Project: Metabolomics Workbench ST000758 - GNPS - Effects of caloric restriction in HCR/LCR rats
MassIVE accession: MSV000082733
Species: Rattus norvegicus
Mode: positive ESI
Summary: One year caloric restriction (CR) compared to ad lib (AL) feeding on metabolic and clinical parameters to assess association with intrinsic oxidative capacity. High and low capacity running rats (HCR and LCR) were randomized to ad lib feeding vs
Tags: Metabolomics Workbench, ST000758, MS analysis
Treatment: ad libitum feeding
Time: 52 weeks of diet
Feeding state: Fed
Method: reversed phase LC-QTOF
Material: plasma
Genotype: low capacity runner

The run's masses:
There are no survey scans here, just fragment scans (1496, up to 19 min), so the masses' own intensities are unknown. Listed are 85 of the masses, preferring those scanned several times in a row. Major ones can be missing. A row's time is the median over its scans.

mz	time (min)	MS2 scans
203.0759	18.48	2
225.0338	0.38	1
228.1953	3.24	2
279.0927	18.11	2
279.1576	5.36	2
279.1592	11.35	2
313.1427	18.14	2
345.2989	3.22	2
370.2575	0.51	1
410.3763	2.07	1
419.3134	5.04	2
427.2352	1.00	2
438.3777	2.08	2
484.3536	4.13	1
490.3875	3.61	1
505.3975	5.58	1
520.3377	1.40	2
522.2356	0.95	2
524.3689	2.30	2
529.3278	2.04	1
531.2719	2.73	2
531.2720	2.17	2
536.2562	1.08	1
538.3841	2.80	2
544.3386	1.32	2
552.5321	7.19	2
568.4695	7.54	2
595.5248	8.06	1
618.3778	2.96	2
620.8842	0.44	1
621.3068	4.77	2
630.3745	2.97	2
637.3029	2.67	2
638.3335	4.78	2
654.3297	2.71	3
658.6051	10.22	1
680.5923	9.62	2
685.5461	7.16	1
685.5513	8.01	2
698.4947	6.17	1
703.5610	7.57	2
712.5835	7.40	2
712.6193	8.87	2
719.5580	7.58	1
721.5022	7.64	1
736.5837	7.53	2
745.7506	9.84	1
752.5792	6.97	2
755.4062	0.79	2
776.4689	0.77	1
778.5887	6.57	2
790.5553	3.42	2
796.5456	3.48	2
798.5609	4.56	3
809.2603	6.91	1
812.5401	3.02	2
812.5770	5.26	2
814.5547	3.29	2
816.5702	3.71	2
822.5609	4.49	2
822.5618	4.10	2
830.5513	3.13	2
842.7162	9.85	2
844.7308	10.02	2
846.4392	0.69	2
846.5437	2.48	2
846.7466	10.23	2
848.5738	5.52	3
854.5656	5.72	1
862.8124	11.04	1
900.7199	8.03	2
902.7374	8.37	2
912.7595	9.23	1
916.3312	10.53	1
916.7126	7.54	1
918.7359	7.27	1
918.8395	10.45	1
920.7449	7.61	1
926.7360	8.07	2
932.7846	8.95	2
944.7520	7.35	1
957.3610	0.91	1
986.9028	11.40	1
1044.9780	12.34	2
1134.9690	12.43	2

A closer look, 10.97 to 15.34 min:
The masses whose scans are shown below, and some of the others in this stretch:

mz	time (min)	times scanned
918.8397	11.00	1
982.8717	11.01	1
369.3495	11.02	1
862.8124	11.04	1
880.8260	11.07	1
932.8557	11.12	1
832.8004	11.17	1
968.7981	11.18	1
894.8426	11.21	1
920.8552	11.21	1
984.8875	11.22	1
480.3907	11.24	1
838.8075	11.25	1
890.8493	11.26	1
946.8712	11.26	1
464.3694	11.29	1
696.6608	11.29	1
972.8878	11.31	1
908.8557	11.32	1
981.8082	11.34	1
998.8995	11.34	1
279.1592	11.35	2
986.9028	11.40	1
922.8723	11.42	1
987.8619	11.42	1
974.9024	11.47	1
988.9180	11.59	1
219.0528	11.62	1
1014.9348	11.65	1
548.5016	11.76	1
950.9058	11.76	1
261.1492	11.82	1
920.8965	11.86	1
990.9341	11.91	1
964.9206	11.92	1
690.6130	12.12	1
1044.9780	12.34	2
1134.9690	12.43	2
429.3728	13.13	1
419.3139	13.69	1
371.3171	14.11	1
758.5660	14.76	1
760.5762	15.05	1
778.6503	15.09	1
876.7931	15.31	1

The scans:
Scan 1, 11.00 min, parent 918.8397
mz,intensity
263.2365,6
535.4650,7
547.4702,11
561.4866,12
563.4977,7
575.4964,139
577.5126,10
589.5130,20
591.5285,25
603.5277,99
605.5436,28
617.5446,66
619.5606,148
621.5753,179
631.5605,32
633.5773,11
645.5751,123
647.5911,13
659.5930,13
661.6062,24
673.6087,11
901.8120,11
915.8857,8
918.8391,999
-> triacylglycerol; TG 55:2; C58H108O6; [M+NH4]+.
Peak assignments:
547.4702 C35H63O4+
561.4866 C36H65O4+
633.5773 C41H77O4+
659.5930 C43H79O4+
673.6087 C44H81O4+
918.8391 precursor

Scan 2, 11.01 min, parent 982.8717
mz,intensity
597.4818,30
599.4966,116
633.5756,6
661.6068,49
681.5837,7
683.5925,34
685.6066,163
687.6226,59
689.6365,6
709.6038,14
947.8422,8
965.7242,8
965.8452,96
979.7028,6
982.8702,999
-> Level 3: TG 60:5 | C63H112O6 | [M+NH4]+. Only the total of carbons and double bonds is known.
Peak assignments:
681.5837 C45H77O4+
683.5925 C45H79O4+
947.8422 C63H111O5+ (H2O + NH3 lost)
965.8452 C63H113O6+ (NH3 lost)
982.8702 precursor

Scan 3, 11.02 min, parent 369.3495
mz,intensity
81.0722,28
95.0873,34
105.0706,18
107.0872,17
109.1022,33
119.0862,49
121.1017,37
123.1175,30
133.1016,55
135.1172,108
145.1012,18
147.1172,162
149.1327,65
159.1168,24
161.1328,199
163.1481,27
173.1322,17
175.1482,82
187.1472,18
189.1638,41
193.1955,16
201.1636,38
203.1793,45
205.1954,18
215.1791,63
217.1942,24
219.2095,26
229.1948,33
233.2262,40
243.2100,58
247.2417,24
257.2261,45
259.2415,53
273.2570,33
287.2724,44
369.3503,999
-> Ion formula C27H45+; adduct and structure open. Estimated probability 1.00. Likely class: Steroids and steroid derivatives.
Peak assignments:
105.0706 C8H9+
109.1022 C8H13+
119.0862 C9H11+
121.1017 C9H13+
123.1175 C9H15+
133.1016 C10H13+
135.1172 C10H15+
145.1012 C11H13+
147.1172 C11H15+
149.1327 C11H17+
159.1168 C12H15+
161.1328 C12H17+
163.1481 C12H19+
173.1322 C13H17+
175.1482 C13H19+
187.1472 C14H19+
189.1638 C14H21+
193.1955 C14H25+
201.1636 C15H21+
203.1793 C15H23+
205.1954 C15H25+
215.1791 C16H23+
217.1942 C16H25+
219.2095 C16H27+
229.1948 C17H25+
233.2262 C17H29+
243.2100 C18H27+
247.2417 C18H31+
257.2261 C19H29+
259.2415 C19H31+
273.2570 C20H33+ (C7H12 lost)
287.2724 C21H35+ (C6H10 lost)
369.3503 precursor

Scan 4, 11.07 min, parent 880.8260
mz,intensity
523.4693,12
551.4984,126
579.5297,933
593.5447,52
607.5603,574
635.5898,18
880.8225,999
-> Level 3: TG 52:0 | C55H106O6 | [M+NH4]+.

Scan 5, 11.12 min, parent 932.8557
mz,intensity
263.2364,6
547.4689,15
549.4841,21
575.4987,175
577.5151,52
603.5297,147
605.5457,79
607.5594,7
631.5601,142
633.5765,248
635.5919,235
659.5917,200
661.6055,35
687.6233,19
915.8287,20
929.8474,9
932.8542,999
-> triacylglycerol; TG 56:2; C59H110O6; [M+NH4]+.
Peak assignments:
547.4689 C35H63O4+
549.4841 C35H65O4+
575.4987 C37H67O4+
577.5151 C37H69O4+
603.5297 C39H71O4+
605.5457 C39H73O4+
633.5765 C41H77O4+
635.5919 C41H79O4+
659.5917 C43H79O4+
687.6233 C45H83O4+
932.8542 precursor

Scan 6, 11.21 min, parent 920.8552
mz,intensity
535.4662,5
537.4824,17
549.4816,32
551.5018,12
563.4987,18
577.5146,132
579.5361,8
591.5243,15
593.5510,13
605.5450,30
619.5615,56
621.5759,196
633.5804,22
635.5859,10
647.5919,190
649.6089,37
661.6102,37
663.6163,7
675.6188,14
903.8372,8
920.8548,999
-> Lipid: TG 55:1 (C58H110O6, [M+NH4]+). Only the total of carbons and double bonds is known.
Peak assignments:
551.5018 C35H67O4+
563.4987 C36H67O4+
577.5146 C37H69O4+
593.5510 C38H73O4+
619.5615 C40H75O4+
633.5804 C41H77O4+
647.5919 C42H79O4+
649.6089 C42H81O4+
661.6102 C43H81O4+
903.8372 C58H111O6+ (NH3 lost)
920.8548 precursor

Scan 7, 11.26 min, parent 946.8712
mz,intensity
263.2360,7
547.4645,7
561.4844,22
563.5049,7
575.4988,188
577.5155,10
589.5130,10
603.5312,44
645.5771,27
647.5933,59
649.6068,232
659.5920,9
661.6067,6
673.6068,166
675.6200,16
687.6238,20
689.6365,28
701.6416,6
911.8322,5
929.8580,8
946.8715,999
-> Level 3: TG 57:2 | C60H112O6 | [M+NH4]+.
Peak assignments:
561.4844 C36H65O4+
575.4988 C37H67O4+
577.5155 C37H69O4+
603.5312 C39H71O4+
645.5771 C42H77O4+
647.5933 C42H79O4+
687.6238 C45H83O4+
946.8715 precursor

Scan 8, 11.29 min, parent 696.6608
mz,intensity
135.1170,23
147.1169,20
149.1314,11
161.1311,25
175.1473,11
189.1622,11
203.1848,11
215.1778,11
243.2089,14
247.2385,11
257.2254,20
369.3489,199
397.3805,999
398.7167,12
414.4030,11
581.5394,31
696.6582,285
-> SE 29:1/18:1, CCCCCCCCC=CCCCCCCCC(=O)OC1CCC2(C)C(=CCC3C2CCC2(C)C(C(C)CCC(CC)C(C)C)CCC32)C1 or a close isomer (C47H82O2, [M+NH4]+). Estimated probability 0.97. Likely class: Steroids and steroid derivatives.
Ranked candidates for C47H82O2 [M+NH4]+:
SE 29:1/18:1, CCCCCCCCC=CCCCCCCCC(=O)OC1CCC2(C)C(=CCC3C2CCC2(C)C(C(C)CCC(CC)C(C)C)CCC32)C1, p=0.28
something else, p=0.72
Peak assignments:
369.3489 C27H45+
397.3805 C29H49+
696.6582 precursor

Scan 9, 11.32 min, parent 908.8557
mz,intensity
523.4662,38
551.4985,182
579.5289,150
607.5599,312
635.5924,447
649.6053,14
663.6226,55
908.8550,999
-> Lipid: TG 54:0 (C57H110O6, [M+NH4]+).
Peak assignments:
635.5924 C41H79O4+
908.8550 precursor

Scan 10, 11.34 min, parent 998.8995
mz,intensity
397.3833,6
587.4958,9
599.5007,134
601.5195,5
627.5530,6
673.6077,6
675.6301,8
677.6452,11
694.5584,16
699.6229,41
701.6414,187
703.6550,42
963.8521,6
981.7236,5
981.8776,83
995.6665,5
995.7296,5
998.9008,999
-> Lipid: TG 61:4 (C64H116O6, [M+NH4]+). Sum composition; the individual chains are not resolved.
Peak assignments:
599.5007 C39H67O4+
675.6301 C44H83O4+
677.6452 C44H85O4+
699.6229 C46H83O4+
701.6414 C46H85O4+
703.6550 C46H87O4+
981.8776 C64H117O6+ (NH3 lost)
998.9008 precursor

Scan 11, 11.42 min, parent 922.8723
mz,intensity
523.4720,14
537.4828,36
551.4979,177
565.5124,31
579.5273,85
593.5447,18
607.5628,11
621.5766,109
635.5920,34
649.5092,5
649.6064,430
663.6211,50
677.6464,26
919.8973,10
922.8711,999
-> triacylglycerol; TG 55:0; C58H112O6; [M+NH4]+. Sum composition; the individual chains are not resolved.
Peak assignments:
621.5766 C40H77O4+
635.5920 C41H79O4+
677.6464 C44H85O4+
922.8711 precursor

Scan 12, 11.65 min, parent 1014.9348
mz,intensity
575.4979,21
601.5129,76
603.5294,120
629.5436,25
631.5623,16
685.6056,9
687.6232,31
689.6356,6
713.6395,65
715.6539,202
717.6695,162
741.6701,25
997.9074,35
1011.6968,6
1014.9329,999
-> Level 3: TG 62:3 | C65H120O6 | [M+NH4]+. Only the total of carbons and double bonds is known.
Peak assignments:
631.5623 C41H75O4+
687.6232 C45H83O4+
713.6395 C47H85O4+
715.6539 C47H87O4+
717.6695 C47H89O4+
741.6701 C49H89O4+
1014.9329 precursor

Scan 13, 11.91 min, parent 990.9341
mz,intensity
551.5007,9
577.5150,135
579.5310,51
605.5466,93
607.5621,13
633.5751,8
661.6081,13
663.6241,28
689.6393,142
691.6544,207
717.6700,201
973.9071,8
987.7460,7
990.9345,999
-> Level 3: TG 60:1 | C63H120O6 | [M+NH4]+. Only the total of carbons and double bonds is known.
Peak assignments:
551.5007 C35H67O4+
577.5150 C37H69O4+
579.5310 C37H71O4+
605.5466 C39H73O4+
607.5621 C39H75O4+
661.6081 C43H81O4+
663.6241 C43H83O4+
689.6393 C45H85O4+
691.6544 C45H87O4+
717.6700 C47H89O4+
990.9345 precursor

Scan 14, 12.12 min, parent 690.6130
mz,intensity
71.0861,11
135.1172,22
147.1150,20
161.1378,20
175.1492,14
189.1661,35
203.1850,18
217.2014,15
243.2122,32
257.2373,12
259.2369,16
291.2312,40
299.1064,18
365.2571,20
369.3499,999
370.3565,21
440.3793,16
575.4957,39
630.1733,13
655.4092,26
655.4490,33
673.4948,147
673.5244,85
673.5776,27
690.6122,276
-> Fragments are those of a cholesteryl ester. Mass fits CE 20:4, C47H76O2, as [M+NH4]+. Double-bond position and branching are not determined.
Peak assignments:
369.3499 C27H45+
690.6122 precursor

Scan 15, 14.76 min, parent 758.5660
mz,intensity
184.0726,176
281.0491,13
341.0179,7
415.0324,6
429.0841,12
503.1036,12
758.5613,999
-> Fragments are those of a phosphatidylcholine. Mass fits PC 34:2, C42H80NO8P, as [M+H]+. Sum composition; the individual chains are not resolved.
Peak assignments:
184.0726 C5H15NO4P+
758.5613 precursor

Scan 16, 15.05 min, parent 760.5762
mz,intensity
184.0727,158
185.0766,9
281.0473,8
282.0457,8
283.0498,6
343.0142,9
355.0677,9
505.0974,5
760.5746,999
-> Fragments are those of a phosphatidylcholine. Mass fits PC 34:1, C42H82NO8P, as [M+H]+. Only the total of carbons and double bonds is known.
Peak assignments:
184.0727 C5H15NO4P+

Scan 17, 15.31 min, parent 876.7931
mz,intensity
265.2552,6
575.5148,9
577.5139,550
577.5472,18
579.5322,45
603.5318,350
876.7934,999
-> Level 3: TG 52:2 | C55H102O6 | [M+NH4]+. Only the total of carbons and double bonds is known.
Peak assignments:
579.5322 C37H71O4+
603.5318 C39H71O4+
876.7934 precursor

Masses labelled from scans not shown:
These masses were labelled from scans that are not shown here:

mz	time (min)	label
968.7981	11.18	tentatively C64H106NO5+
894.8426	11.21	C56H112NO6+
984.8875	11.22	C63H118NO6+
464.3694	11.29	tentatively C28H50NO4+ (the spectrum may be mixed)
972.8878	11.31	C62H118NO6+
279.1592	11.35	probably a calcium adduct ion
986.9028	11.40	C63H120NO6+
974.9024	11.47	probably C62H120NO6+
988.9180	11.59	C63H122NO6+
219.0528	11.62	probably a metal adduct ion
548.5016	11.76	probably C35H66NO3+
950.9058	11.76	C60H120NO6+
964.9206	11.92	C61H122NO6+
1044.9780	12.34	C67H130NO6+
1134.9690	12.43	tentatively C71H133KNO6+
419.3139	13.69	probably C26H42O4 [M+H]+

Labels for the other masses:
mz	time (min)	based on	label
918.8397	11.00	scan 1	TG 55:2, C58H108O6 [M+NH4]+
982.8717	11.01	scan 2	TG 60:5, C63H112O6 [M+NH4]+
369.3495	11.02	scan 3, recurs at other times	C27H45+ (perhaps background, or a peak's tail)
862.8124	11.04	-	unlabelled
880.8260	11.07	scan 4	TG 52:0, C55H106O6 [M+NH4]+
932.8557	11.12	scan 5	TG 56:2, C59H110O6 [M+NH4]+
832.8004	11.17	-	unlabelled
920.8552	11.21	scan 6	TG 55:1, C58H110O6 [M+NH4]+
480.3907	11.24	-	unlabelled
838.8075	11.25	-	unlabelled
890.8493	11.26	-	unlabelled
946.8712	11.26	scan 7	TG 57:2, C60H112O6 [M+NH4]+
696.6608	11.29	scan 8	SE 29:1/18:1 or an isomer, C47H82O2 [M+NH4]+
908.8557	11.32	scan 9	TG 54:0, C57H110O6 [M+NH4]+
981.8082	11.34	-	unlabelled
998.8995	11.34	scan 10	TG 61:4, C64H116O6 [M+NH4]+
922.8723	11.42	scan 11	TG 55:0, C58H112O6 [M+NH4]+
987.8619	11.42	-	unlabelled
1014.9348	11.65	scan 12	TG 62:3, C65H120O6 [M+NH4]+
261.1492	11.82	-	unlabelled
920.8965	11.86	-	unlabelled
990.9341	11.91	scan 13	TG 60:1, C63H120O6 [M+NH4]+
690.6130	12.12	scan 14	CE 20:4, C47H76O2 [M+NH4]+
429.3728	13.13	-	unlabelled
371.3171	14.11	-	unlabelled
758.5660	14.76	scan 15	PC 34:2, C42H80NO8P [M+H]+
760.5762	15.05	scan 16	PC 34:1, C42H82NO8P [M+H]+
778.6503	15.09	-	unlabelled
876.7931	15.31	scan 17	TG 52:2, C55H102O6 [M+NH4]+